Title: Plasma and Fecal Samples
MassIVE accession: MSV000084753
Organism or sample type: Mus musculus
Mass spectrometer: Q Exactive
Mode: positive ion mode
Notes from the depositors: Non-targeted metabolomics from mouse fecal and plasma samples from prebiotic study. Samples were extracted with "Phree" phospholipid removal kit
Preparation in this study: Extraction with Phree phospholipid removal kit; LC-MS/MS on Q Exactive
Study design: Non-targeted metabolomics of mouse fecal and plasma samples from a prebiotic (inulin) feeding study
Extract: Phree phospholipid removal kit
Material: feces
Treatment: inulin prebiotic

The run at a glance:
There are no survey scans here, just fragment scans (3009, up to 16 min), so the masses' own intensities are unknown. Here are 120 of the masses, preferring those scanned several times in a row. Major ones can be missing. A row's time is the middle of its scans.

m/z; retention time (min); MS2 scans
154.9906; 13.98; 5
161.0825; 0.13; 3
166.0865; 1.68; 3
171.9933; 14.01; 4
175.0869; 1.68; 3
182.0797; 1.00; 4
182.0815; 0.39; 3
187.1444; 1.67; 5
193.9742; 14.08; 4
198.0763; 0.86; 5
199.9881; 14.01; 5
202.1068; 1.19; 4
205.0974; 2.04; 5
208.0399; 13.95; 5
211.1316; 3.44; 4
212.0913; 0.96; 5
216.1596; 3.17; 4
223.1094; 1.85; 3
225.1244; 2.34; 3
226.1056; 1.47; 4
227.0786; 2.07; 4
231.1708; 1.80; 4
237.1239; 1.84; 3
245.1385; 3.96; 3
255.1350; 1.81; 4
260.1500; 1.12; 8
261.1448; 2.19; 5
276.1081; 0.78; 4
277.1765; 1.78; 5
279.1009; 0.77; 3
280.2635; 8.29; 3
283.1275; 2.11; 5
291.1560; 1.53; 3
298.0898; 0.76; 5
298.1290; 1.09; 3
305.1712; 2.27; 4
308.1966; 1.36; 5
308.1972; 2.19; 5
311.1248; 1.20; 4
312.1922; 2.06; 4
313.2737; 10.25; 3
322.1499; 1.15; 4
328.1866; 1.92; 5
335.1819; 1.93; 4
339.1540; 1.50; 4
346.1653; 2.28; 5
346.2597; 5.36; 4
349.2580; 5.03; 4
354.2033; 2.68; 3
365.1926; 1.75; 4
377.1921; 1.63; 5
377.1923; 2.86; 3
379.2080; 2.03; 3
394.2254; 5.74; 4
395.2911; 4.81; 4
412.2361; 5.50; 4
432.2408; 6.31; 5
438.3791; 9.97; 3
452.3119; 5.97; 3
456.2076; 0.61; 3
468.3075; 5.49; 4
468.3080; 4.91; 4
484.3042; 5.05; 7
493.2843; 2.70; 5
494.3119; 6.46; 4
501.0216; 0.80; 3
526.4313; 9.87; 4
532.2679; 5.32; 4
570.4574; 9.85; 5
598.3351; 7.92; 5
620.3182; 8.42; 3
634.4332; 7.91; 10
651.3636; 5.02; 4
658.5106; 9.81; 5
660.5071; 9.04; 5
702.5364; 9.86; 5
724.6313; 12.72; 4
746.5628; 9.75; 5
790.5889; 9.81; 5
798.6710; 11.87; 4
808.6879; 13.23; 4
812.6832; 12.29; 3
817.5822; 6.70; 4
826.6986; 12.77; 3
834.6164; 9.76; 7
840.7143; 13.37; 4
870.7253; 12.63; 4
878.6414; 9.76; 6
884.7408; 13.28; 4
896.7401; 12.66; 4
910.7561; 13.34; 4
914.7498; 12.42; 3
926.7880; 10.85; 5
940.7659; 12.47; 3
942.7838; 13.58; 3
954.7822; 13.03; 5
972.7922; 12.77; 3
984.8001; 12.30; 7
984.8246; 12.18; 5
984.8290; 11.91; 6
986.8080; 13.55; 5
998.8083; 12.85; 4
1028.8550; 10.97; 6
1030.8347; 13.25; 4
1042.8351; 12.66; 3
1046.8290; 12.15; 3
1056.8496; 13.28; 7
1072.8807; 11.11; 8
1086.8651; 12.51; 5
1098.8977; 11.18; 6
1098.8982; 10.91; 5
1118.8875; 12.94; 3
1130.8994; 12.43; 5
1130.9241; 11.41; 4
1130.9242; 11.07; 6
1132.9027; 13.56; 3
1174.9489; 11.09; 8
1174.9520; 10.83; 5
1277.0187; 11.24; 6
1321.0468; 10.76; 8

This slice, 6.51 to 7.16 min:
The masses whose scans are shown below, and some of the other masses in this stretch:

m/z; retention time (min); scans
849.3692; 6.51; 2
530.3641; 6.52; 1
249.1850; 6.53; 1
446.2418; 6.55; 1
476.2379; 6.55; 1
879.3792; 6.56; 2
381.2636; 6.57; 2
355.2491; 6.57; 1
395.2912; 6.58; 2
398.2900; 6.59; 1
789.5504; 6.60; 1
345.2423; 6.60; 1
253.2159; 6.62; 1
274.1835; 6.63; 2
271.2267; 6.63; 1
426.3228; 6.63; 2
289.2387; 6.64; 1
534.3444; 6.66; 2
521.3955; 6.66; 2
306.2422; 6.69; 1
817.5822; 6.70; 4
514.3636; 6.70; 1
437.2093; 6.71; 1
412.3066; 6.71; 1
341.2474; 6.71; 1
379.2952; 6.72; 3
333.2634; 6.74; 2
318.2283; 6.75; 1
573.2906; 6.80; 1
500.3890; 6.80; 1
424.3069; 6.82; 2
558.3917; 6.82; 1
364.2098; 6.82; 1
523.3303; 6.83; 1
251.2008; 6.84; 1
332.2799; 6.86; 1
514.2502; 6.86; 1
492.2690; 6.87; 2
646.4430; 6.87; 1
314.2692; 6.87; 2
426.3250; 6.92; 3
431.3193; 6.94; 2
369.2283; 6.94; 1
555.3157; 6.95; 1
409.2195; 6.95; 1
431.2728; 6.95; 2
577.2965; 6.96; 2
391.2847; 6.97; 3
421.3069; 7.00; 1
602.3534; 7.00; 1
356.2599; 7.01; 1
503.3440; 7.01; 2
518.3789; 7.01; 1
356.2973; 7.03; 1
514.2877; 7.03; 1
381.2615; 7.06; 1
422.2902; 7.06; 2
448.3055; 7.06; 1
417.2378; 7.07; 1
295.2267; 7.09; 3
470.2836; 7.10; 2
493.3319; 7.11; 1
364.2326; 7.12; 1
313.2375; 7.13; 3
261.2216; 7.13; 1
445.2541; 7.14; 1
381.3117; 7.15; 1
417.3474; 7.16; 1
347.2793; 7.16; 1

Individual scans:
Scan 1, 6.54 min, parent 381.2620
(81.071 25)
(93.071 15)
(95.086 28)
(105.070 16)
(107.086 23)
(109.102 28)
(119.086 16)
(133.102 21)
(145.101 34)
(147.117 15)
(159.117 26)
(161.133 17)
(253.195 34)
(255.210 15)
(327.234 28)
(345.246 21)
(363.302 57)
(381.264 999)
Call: Tentative composition C22H37O5+. This spectrum alone may not be enough to confirm it.
Annotated peaks: 81.071 = C6H9+; 93.071 = C7H9+; 95.086 = C7H11+; 105.070 = C8H9+; 107.086 = C8H11+; 109.102 = C8H13+; 119.086 = C9H11+; 133.102 = C10H13+; 145.101 = C11H13+; 147.117 = C11H15+; 159.117 = C12H15+; 161.133 = C12H17+; 253.195 = C19H25+; 255.210 = C19H27+; 327.234 = C22H31O2+ loss of 3 H2O; 381.264 = C22H37O5+ (precursor)

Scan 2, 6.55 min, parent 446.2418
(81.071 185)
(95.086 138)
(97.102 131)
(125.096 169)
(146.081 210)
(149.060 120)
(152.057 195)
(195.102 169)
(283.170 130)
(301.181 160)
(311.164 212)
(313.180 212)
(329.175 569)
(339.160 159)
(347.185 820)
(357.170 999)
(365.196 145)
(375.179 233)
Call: Small ions: 146.081 C6H12NO3+, 125.096 C8H13O+, 97.102 C7H13+, 95.086 C7H11+, 81.071 C6H9+.

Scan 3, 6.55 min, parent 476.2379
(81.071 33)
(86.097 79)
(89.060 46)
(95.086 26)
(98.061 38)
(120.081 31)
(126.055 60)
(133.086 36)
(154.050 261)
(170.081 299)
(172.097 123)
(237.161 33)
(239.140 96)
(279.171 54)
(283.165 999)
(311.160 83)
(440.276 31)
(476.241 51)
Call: Small ions: 154.050 C7H8NO3+, 126.055 C6H8NO2+, 86.097 C5H12N+.

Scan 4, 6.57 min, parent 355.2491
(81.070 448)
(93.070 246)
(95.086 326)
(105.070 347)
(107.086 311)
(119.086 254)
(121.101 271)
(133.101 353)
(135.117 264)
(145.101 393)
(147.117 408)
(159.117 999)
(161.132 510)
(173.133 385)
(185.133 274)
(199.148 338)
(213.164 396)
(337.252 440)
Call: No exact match. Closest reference: Muricholic acid, CC(CCC(=O)O)C1CCC2C3C(O)C(O)C4CC(O)CCC4(C)C3CCC12C ([M+H]+ 409.2949), shifted by -54.0470 (-C4H6). Likely C20H34O5, observed as [M+H]+. Treat the relationship as a lead only.
Annotated peaks: 81.070 = C6H9+; 93.070 = C7H9+; 95.086 = C7H11+; 105.070 = C8H9+; 107.086 = C8H11+; 119.086 = C9H11+; 121.101 = C9H13+; 133.101 = C10H13+; 135.117 = C10H15+; 145.101 = C11H13+; 147.117 = C11H15+; 159.117 = C12H15+; 161.132 = C12H17+ loss of C8H18O5; 173.133 = C13H17+; 185.133 = C14H17+

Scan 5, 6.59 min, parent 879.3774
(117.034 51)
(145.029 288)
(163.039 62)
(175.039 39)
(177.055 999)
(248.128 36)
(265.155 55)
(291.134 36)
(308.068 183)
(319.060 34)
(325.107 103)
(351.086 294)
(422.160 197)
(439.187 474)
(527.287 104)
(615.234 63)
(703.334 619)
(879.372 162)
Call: C48H55N4O12+; most likely C48H54N4O12 as [M+H]+. No structure assigned.
Chance of each structure for C48H54N4O12 [M+H]+: COc1cc(C=CC(=O)NCCCCNC(=O)C=Cc2cc(OC)c3c(c2)C(C(=O)NCCCCNC(=O)C=Cc2ccc(O)c(OC)c2)C(c2ccc(O)c(OC)c2)O3)ccc1O (in silico): 0.14; not listed: 0.86
Annotated peaks: 117.034 = C8H5O+; 145.029 = C9H5O2+; 163.039 = C9H7O3+; 177.055 = C10H9O3+; 265.155 = C14H21N2O3+; 308.068 = C16H10N3O4+; 325.107 = C19H17O5+; 351.086 = C20H15O6+; 422.160 = C24H24NO6+; 439.187 = C24H27N2O6+; 615.234 = C34H35N2O9+; 703.334 = C38H47N4O9+ loss of C10H8O3

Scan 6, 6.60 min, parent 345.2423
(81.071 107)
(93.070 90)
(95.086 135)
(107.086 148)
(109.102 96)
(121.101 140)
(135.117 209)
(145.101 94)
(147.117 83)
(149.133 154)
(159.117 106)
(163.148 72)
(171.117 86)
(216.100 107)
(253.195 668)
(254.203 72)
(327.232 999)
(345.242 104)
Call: Level 3: related to the [M+H-H2O]+ ion of ChenoDeoxyCholic acid, CC(CCC(=O)O)C1CCC2C3C(O)CC4CC(O)CCC4(C)C3CCC12C, with -C2H6 (-30.0470 Da). That gives C22H33O3+. The formula is firmer than the structure.
Annotated peaks: 81.071 = C6H9+; 93.070 = C7H9+; 95.086 = C7H11+; 107.086 = C8H11+; 109.102 = C8H13+; 121.101 = C9H13+; 135.117 = C10H15+; 145.101 = C11H13+; 147.117 = C11H15+ loss of C11H18O3; 149.133 = C11H17+ loss of C11H16O3; 159.117 = C12H15+ loss of C10H18O3; 163.148 = C12H19+ loss of C10H14O3; 171.117 = C13H15+ loss of C9H18O3; 327.232 = C22H31O2+ loss of H2O; 345.242 = C22H33O3+ (precursor)

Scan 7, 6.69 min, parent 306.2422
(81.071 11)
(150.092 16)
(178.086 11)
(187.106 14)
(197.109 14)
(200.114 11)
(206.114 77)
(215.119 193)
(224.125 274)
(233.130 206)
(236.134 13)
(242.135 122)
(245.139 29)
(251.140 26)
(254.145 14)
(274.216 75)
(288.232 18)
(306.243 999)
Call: Losses from the precursor: CH4O to 274.216. Small ions: 150.092 C9H12NO+.

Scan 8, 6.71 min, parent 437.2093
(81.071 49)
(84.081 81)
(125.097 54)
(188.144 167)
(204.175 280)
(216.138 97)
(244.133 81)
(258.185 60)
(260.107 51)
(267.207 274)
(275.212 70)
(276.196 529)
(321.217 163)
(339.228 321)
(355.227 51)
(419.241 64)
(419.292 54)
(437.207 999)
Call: Small ions: 125.097 C8H13O+, 84.081 C5H10N+, 81.071 C6H9+. Possible markers: 84.081 (lysine or pipecolate immonium). Tentative formulas, best first: C22H33N2O5S+ 0.10.

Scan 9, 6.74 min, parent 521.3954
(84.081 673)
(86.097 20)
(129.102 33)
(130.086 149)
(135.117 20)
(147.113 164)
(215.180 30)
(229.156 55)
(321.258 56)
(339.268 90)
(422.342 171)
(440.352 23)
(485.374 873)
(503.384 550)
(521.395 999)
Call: C30H53N2O5+; most likely C30H52N2O5 as [M+H]+. No structure assigned. Class: Steroids and steroid derivatives.
Annotated peaks: 84.081 = C5H10N+; 130.086 = C6H12NO2+; 147.113 = C6H15N2O2+; 229.156 = C11H21N2O3+; 422.342 = C29H44NO+; 485.374 = C30H49N2O3+ loss of 2 H2O; 503.384 = C30H51N2O4+ loss of H2O; 521.395 = C30H53N2O5+ (precursor)

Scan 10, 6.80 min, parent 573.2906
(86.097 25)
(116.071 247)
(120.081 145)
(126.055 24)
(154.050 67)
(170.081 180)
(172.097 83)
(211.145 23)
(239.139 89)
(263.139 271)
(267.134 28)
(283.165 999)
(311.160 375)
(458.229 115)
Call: Small ions: 120.081 C8H10N+, 116.071 C5H10NO2+.

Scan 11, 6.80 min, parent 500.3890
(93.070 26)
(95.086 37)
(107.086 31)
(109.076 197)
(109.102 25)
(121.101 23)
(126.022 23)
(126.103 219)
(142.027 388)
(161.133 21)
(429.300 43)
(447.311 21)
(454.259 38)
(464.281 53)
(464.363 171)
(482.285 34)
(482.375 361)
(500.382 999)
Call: Small ions: 161.133 C12H17+, 126.103 C6H12N3+, 121.101 C9H13+, 109.102 C8H13+, 109.076 C6H9N2+, 107.086 C8H11+, 95.086 C7H11+, 93.070 C7H9+.

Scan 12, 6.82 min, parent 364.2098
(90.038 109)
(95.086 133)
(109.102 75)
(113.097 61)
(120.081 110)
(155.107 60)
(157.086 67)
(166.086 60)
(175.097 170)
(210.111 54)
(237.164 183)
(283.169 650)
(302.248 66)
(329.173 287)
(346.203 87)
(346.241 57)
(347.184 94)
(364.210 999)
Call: Losses from the precursor: NH3 to 347.184, H2O + NH3 to 329.173. Small ions: 155.107 C9H15O2+, 120.081 C8H10N+, 113.097 C7H13O+, 109.102 C8H13+, 95.086 C7H11+. Possible markers: 120.081 (phenylalanine immonium).

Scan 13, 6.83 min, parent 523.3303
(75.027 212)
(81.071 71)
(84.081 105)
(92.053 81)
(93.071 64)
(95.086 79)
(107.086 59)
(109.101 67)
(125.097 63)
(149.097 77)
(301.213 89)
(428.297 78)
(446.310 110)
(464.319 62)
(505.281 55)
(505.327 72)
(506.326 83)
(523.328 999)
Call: Small ions: 149.097 C10H13O+, 125.097 C8H13O+, 109.101 C8H13+, 107.086 C8H11+, 95.086 C7H11+, 93.071 C7H9+, 84.081 C5H10N+, 81.071 C6H9+. Possible markers: 84.081 (lysine or pipecolate immonium).

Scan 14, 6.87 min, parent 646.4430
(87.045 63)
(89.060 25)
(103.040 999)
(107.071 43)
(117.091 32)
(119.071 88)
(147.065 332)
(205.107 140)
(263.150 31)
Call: Tentative formulas, best first: C34H65NO8P+ 0.56; C36H60N3O7+ 0.42. The first would be C34H64NO8P as [M+H]+. Assuming C34H65NO8P+: peaks explained: 205.107 C9H17O5+, 147.065 C6H11O4+, 119.071 C5H11O3+, 107.071 C4H11O3+, 103.040 C4H7O3+, 87.045 C4H7O2+.

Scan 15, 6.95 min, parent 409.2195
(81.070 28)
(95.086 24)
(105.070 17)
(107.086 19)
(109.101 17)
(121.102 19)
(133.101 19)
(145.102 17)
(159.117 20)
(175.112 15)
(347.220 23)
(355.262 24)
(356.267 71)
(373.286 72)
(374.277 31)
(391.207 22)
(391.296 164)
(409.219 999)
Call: The ion is C20H34NaO7+. Another ion of the same compound would help confirm this.

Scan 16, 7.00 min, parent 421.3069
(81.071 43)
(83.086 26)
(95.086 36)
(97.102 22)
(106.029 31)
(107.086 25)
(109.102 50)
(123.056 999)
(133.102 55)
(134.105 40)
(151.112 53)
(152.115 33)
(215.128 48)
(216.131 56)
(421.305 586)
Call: Small ions: 151.112 C10H15O+, 133.102 C10H13+, 123.056 C6H7N2O+, 109.102 C8H13+. Tentative formulas, best first: C24H41N2O4+ 0.32.

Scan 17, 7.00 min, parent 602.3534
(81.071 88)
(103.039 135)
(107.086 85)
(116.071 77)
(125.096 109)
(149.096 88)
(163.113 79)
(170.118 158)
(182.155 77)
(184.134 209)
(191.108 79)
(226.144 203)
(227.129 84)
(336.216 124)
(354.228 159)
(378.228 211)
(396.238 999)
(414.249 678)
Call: Tentative composition C30H52NO11+.
Annotated peaks: 81.071 = C6H9+; 103.039 = C4H7O3+; 107.086 = C8H11+; 116.071 = C5H10NO2+; 125.096 = C8H13O+; 149.096 = C10H13O+; 163.113 = C11H15O+; 170.118 = C9H16NO2+; 182.155 = C11H20NO+; 184.134 = C10H18NO2+; 191.108 = C12H15O2+; 226.144 = C12H20NO3+; 227.129 = C12H19O4+; 336.216 = C19H30NO4+; 354.228 = C19H32NO5+; 378.228 = C21H32NO5+; 396.238 = C21H34NO6+; 414.249 = C21H36NO7+ loss of C9H16O4

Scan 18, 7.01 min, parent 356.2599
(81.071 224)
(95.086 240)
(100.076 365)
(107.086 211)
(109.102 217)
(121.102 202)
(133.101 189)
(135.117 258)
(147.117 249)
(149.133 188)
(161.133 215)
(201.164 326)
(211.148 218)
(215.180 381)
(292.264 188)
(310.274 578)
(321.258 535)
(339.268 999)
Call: Small ions: 161.133 C12H17+, 149.133 C11H17+, 147.117 C11H15+, 135.117 C10H15+, 133.101 C10H13+, 121.102 C9H13+, 109.102 C8H13+, 107.086 C8H11+, 100.076 C5H10NO+, 95.086 C7H11+, 81.071 C6H9+.

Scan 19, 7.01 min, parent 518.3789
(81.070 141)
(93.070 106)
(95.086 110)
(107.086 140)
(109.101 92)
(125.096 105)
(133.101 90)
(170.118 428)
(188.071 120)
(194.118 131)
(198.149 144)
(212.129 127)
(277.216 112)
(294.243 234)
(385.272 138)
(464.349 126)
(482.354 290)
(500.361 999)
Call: Losses from the precursor: 3 H2O to 464.349. Small ions: 133.101 C10H13+, 125.096 C8H13O+, 109.101 C8H13+, 107.086 C8H11+, 95.086 C7H11+, 93.070 C7H9+, 81.070 C6H9+.

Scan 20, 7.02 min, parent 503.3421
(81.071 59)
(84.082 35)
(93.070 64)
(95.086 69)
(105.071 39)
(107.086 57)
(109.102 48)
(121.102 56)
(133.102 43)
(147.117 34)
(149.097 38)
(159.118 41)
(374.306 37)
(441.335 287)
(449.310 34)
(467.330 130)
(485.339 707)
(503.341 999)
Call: Small ions: 159.118 C12H15+, 149.097 C10H13O+, 133.102 C10H13+, 121.102 C9H13+, 109.102 C8H13+, 107.086 C8H11+, 105.071 C8H9+, 95.086 C7H11+, 93.070 C7H9+, 81.071 C6H9+.

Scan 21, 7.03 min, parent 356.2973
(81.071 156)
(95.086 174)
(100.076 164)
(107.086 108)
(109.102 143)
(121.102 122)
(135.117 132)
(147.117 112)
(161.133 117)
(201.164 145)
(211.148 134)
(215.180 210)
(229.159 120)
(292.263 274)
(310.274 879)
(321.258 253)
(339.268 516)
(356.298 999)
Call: C24H38NO+; most likely C24H41NO3 as [M+H-2H2O]+. No structure assigned. Class: Steroids and steroid derivatives.
Chance of each structure: CC(CCC(N)=O)C1CCC2C3CC(O)C4CC(O)CCC4(C)C3CCC12C as [M+H-2H2O]+ (in silico): 0.08; CC(CCC(N)=O)C1CCC2C3C(O)CC4CC(O)CCC4(C)C3CCC12C as [M+H-2H2O]+: 0.04; CC(CCC(N)=O)C1CCC2C3CC=C4CC(O)CCC4(C)C3CCC12C as [M+H-H2O]+: 0.03; not listed: 0.85
Annotated peaks: 81.071 = C6H9+; 95.086 = C7H11+; 100.076 = C5H10NO+; 107.086 = C8H11+; 109.102 = C8H13+; 121.102 = C9H13+; 135.117 = C10H15+; 147.117 = C11H15+; 161.133 = C12H17+ loss of C12H21NO; 201.164 = C15H21+ loss of C9H17NO; 211.148 = C16H19+ loss of C8H19NO; 215.180 = C16H23+ loss of C8H15NO; 229.159 = C16H21O+ loss of C8H17N; 292.263 = C19H34NO+ loss of C5H4; 321.258 = C24H33+ loss of H2O + NH3; 339.268 = C24H35O+ loss of NH3; 356.298 = C24H38NO+ (precursor)

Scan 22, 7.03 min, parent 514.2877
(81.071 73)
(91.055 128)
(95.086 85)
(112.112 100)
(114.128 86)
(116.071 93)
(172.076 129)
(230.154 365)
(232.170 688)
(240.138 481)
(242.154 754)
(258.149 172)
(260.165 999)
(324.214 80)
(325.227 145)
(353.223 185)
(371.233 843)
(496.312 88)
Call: Small ions: 116.071 C5H10NO2+, 114.128 C7H16N+, 112.112 C7H14N+, 95.086 C7H11+, 91.055 C7H7+, 81.071 C6H9+.

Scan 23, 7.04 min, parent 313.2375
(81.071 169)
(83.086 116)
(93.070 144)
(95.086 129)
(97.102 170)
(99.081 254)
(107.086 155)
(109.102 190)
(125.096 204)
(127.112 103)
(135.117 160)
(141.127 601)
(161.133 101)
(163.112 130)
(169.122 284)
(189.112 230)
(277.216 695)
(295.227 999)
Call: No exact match. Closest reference: FA 18:2;O ([M+H]+ 297.2424), shifted by +15.9949 (+O). That gives C18H32O4 ([M+H]+). The formula is firmer than the structure.
Annotated peaks: 81.071 = C6H9+; 83.086 = C6H11+; 93.070 = C7H9+; 95.086 = C7H11+; 97.102 = C7H13+; 99.081 = C6H11O+; 107.086 = C8H11+; 109.102 = C8H13+; 125.096 = C8H13O+ loss of C10H20O3; 127.112 = C8H15O+ loss of C10H18O3; 135.117 = C10H15+ loss of C8H18O4; 161.133 = C12H17+; 163.112 = C11H15O+; 169.122 = C10H17O2+ loss of C8H16O2; 277.216 = C18H29O2+ loss of 2 H2O; 295.227 = C18H31O3+ loss of H2O

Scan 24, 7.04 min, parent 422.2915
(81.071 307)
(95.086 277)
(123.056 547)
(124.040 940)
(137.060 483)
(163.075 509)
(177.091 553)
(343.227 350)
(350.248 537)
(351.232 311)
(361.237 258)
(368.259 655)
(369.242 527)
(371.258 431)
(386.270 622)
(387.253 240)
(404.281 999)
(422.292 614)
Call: The ion is best explained as C24H40NO5+.
Annotated peaks: 81.071 = C6H9+; 95.086 = C7H11+; 124.040 = C6H6NO2+; 137.060 = C8H9O2+; 163.075 = C10H11O2+; 177.091 = C11H13O2+; 343.227 = C22H31O3+; 350.248 = C24H32NO+; 351.232 = C24H31O2+; 361.237 = C22H33O4+ loss of C2H7NO; 368.259 = C24H34NO2+ loss of 3 H2O; 369.242 = C24H33O3+ loss of 2 H2O + NH3; 386.270 = C24H36NO3+ loss of 2 H2O; 387.253 = C24H35O4+ loss of H2O + NH3; 404.281 = C24H38NO4+ loss of H2O; 422.292 = C24H40NO5+ (precursor)

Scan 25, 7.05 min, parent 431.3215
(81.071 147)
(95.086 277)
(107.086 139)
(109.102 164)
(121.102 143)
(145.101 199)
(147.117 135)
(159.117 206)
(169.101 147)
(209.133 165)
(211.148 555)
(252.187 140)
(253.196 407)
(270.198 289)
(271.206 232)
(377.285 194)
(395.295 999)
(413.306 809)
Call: Small ions: 169.101 C13H13+, 159.117 C12H15+, 147.117 C11H15+, 145.101 C11H13+, 121.102 C9H13+, 109.102 C8H13+, 107.086 C8H11+, 95.086 C7H11+, 81.071 C6H9+.

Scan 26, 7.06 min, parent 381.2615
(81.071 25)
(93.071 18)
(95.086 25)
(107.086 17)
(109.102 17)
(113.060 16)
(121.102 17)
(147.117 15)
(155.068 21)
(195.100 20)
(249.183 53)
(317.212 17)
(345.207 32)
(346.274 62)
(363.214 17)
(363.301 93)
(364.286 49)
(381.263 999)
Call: Small ions: 147.117 C11H15+, 121.102 C9H13+, 113.060 C6H9O2+, 109.102 C8H13+, 107.086 C8H11+, 95.086 C7H11+, 93.071 C7H9+, 81.071 C6H9+.

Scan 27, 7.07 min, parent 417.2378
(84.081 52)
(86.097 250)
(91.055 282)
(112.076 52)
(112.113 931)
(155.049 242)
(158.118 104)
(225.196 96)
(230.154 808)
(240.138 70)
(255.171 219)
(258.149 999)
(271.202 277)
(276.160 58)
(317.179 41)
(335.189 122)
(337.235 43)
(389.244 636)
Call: Losses from the precursor: CO to 389.244. Tentative formulas, best first: C23H33N2O5+ 0.78. The first would be C23H32N2O5 as [M+H]+. Assuming C23H33N2O5+: assigned ions: 389.244 C22H33N2O4+, 276.160 C16H22NO3+, 271.202 C14H27N2O3+, 258.149 C16H20NO2+, 255.171 C13H23N2O3+, 240.138 C16H18NO+, 230.154 C15H20NO+, 225.196 C13H25N2O+, 158.118 C8H16NO2+, 155.049 C11H7O+, 112.113 C7H14N+, 112.076 C6H10NO+, 91.055 C7H7+, 86.097 C5H12N+, 84.081 C5H10N+.

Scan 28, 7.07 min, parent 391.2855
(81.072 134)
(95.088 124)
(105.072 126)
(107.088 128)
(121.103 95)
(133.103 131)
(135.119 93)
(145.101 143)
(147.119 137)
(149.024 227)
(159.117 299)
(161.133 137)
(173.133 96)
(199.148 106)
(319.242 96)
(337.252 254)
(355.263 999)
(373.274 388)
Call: C24H39O4+; most likely C24H38O4 as [M+H]+. No structure assigned. Class: Steroids and steroid derivatives.
Chance of each structure for C24H38O4 [M+H]+: CC(CCC(=O)O)C1CCC2C3CC(=O)C4CC(O)CCC4(C)C3CCC12C: 0.09; 3beta,7beta-Dihydroxychol-5-en-24-oic Acid, CC(CCC(=O)O)C1CCC2C3C(O)C=C4CC(O)CCC4(C)C3CCC12C: 0.05; not listed: 0.86
Annotated peaks: 145.101 = C11H13+; 149.024 = C8H5O3+; 159.117 = C12H15+; 161.133 = C12H17+; 173.133 = C13H17+; 199.148 = C15H19+ loss of C9H20O4; 319.242 = C24H31+; 337.252 = C24H33O+ loss of 3 H2O; 355.263 = C24H35O2+ loss of 2 H2O; 373.274 = C24H37O3+ loss of H2O

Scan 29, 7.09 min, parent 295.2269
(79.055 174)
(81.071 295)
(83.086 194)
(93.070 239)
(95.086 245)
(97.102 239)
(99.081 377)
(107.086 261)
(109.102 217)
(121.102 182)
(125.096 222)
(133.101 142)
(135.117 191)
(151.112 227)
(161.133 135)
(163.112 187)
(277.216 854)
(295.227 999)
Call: The ion is C18H31O3+.
Annotated peaks: 79.055 = C6H7+; 81.071 = C6H9+; 83.086 = C6H11+; 93.070 = C7H9+; 95.086 = C7H11+; 97.102 = C7H13+ loss of C11H18O3; 99.081 = C6H11O+ loss of C12H20O2; 107.086 = C8H11+ loss of C10H20O3; 109.102 = C8H13+ loss of C10H18O3; 121.102 = C9H13+ loss of C9H18O3; 125.096 = C8H13O+ loss of C10H18O2; 133.101 = C10H13+ loss of C8H18O3; 135.117 = C10H15+ loss of C8H16O3; 151.112 = C10H15O+ loss of C8H16O2; 161.133 = C12H17+ loss of C6H14O3; 163.112 = C11H15O+ loss of C7H16O2; 277.216 = C18H29O2+ loss of H2O; 295.227 = C18H31O3+ (precursor)

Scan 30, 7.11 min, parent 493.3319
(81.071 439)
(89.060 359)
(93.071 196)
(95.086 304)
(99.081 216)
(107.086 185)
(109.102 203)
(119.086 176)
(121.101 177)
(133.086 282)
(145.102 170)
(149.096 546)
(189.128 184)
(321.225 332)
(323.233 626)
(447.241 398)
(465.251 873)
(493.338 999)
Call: Small ions: 145.102 C11H13+, 121.101 C9H13+, 119.086 C9H11+, 109.102 C8H13+, 107.086 C8H11+, 99.081 C6H11O+, 95.086 C7H11+, 93.071 C7H9+, 89.060 C4H9O2+, 81.071 C6H9+. Possible markers: 89.060 (polyethylene glycol unit).

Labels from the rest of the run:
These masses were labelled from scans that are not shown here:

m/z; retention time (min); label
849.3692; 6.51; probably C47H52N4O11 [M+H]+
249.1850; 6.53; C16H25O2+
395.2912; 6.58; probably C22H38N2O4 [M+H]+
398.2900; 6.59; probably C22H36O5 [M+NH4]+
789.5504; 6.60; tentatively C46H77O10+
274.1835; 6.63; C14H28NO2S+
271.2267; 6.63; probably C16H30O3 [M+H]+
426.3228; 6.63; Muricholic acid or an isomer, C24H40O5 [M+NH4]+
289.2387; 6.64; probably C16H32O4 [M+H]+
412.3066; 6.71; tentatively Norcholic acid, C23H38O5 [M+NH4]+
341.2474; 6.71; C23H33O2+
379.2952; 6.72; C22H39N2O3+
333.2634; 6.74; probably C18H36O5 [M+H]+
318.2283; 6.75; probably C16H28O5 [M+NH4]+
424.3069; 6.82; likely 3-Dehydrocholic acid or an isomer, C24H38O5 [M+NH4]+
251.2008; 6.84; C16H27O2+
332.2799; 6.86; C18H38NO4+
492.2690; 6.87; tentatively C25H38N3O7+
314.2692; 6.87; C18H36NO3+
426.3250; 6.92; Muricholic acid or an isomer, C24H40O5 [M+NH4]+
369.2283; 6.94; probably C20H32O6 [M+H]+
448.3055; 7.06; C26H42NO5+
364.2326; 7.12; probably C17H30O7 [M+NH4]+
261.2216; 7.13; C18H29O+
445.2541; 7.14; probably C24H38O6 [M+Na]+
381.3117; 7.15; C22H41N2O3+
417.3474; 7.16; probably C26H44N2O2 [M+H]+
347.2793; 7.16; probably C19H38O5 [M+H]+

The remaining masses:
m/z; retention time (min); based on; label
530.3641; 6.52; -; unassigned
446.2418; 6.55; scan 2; unassigned
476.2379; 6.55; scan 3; unassigned
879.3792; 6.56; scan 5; probably C48H54N4O12 [M+H]+
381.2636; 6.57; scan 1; tentatively C22H37O5+
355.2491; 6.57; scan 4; probably C20H34O5 [M+H]+
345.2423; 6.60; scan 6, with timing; probably [M+H-2H2O]+ of the molecule that gives 398.2900 (C22H36O5)
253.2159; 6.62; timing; probably [M+H-H2O]+ of the molecule that gives 271.2267 (C16H30O3)
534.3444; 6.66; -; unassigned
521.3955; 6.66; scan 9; probably C30H52N2O5 [M+H]+
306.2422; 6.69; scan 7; unassigned
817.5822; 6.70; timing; probably [2M+H]+ of the molecule that gives 426.3228 (Muricholic acid or an isomer)
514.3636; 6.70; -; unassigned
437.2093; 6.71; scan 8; unassigned
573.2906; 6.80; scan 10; unassigned
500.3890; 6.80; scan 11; unassigned
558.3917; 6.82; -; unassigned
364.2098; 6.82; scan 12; unassigned
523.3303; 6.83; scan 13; unassigned
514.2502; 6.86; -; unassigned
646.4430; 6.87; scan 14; unassigned
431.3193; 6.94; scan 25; unassigned
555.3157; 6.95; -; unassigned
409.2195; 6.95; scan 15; probably C20H34NaO7+
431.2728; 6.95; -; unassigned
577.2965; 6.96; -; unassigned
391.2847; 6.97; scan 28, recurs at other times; probably C24H38O4 [M+H]+ (perhaps background, or a peak's tail)
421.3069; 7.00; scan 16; unassigned
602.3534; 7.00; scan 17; tentatively C30H52NO11+
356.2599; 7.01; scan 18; unassigned
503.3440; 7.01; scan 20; unassigned
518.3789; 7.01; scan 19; unassigned
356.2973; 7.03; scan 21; probably C24H41NO3 [M+H-2H2O]+
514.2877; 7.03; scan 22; unassigned
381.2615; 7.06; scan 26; unassigned
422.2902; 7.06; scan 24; C24H40NO5+
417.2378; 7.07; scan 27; unassigned
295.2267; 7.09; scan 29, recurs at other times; C18H31O3+ (perhaps background, or a peak's tail)
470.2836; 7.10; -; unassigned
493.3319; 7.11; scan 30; unassigned
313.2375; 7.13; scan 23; probably C18H32O4 [M+H]+

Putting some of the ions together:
- At 6.59 min, 2 masses probably come from one molecule, C22H36O5: 398.2900 [M+NH4]+ and 345.2423 [M+H-2H2O]+.
- At 6.63 min, 2 masses probably come from one molecule, C16H30O3: 271.2267 [M+H]+ and 253.2159 [M+H-H2O]+.
- At 6.63 min, 2 masses probably come from one molecule, Muricholic acid or an isomer (C24H40O5): 426.3228 [M+NH4]+ and 817.5822 [2M+H]+.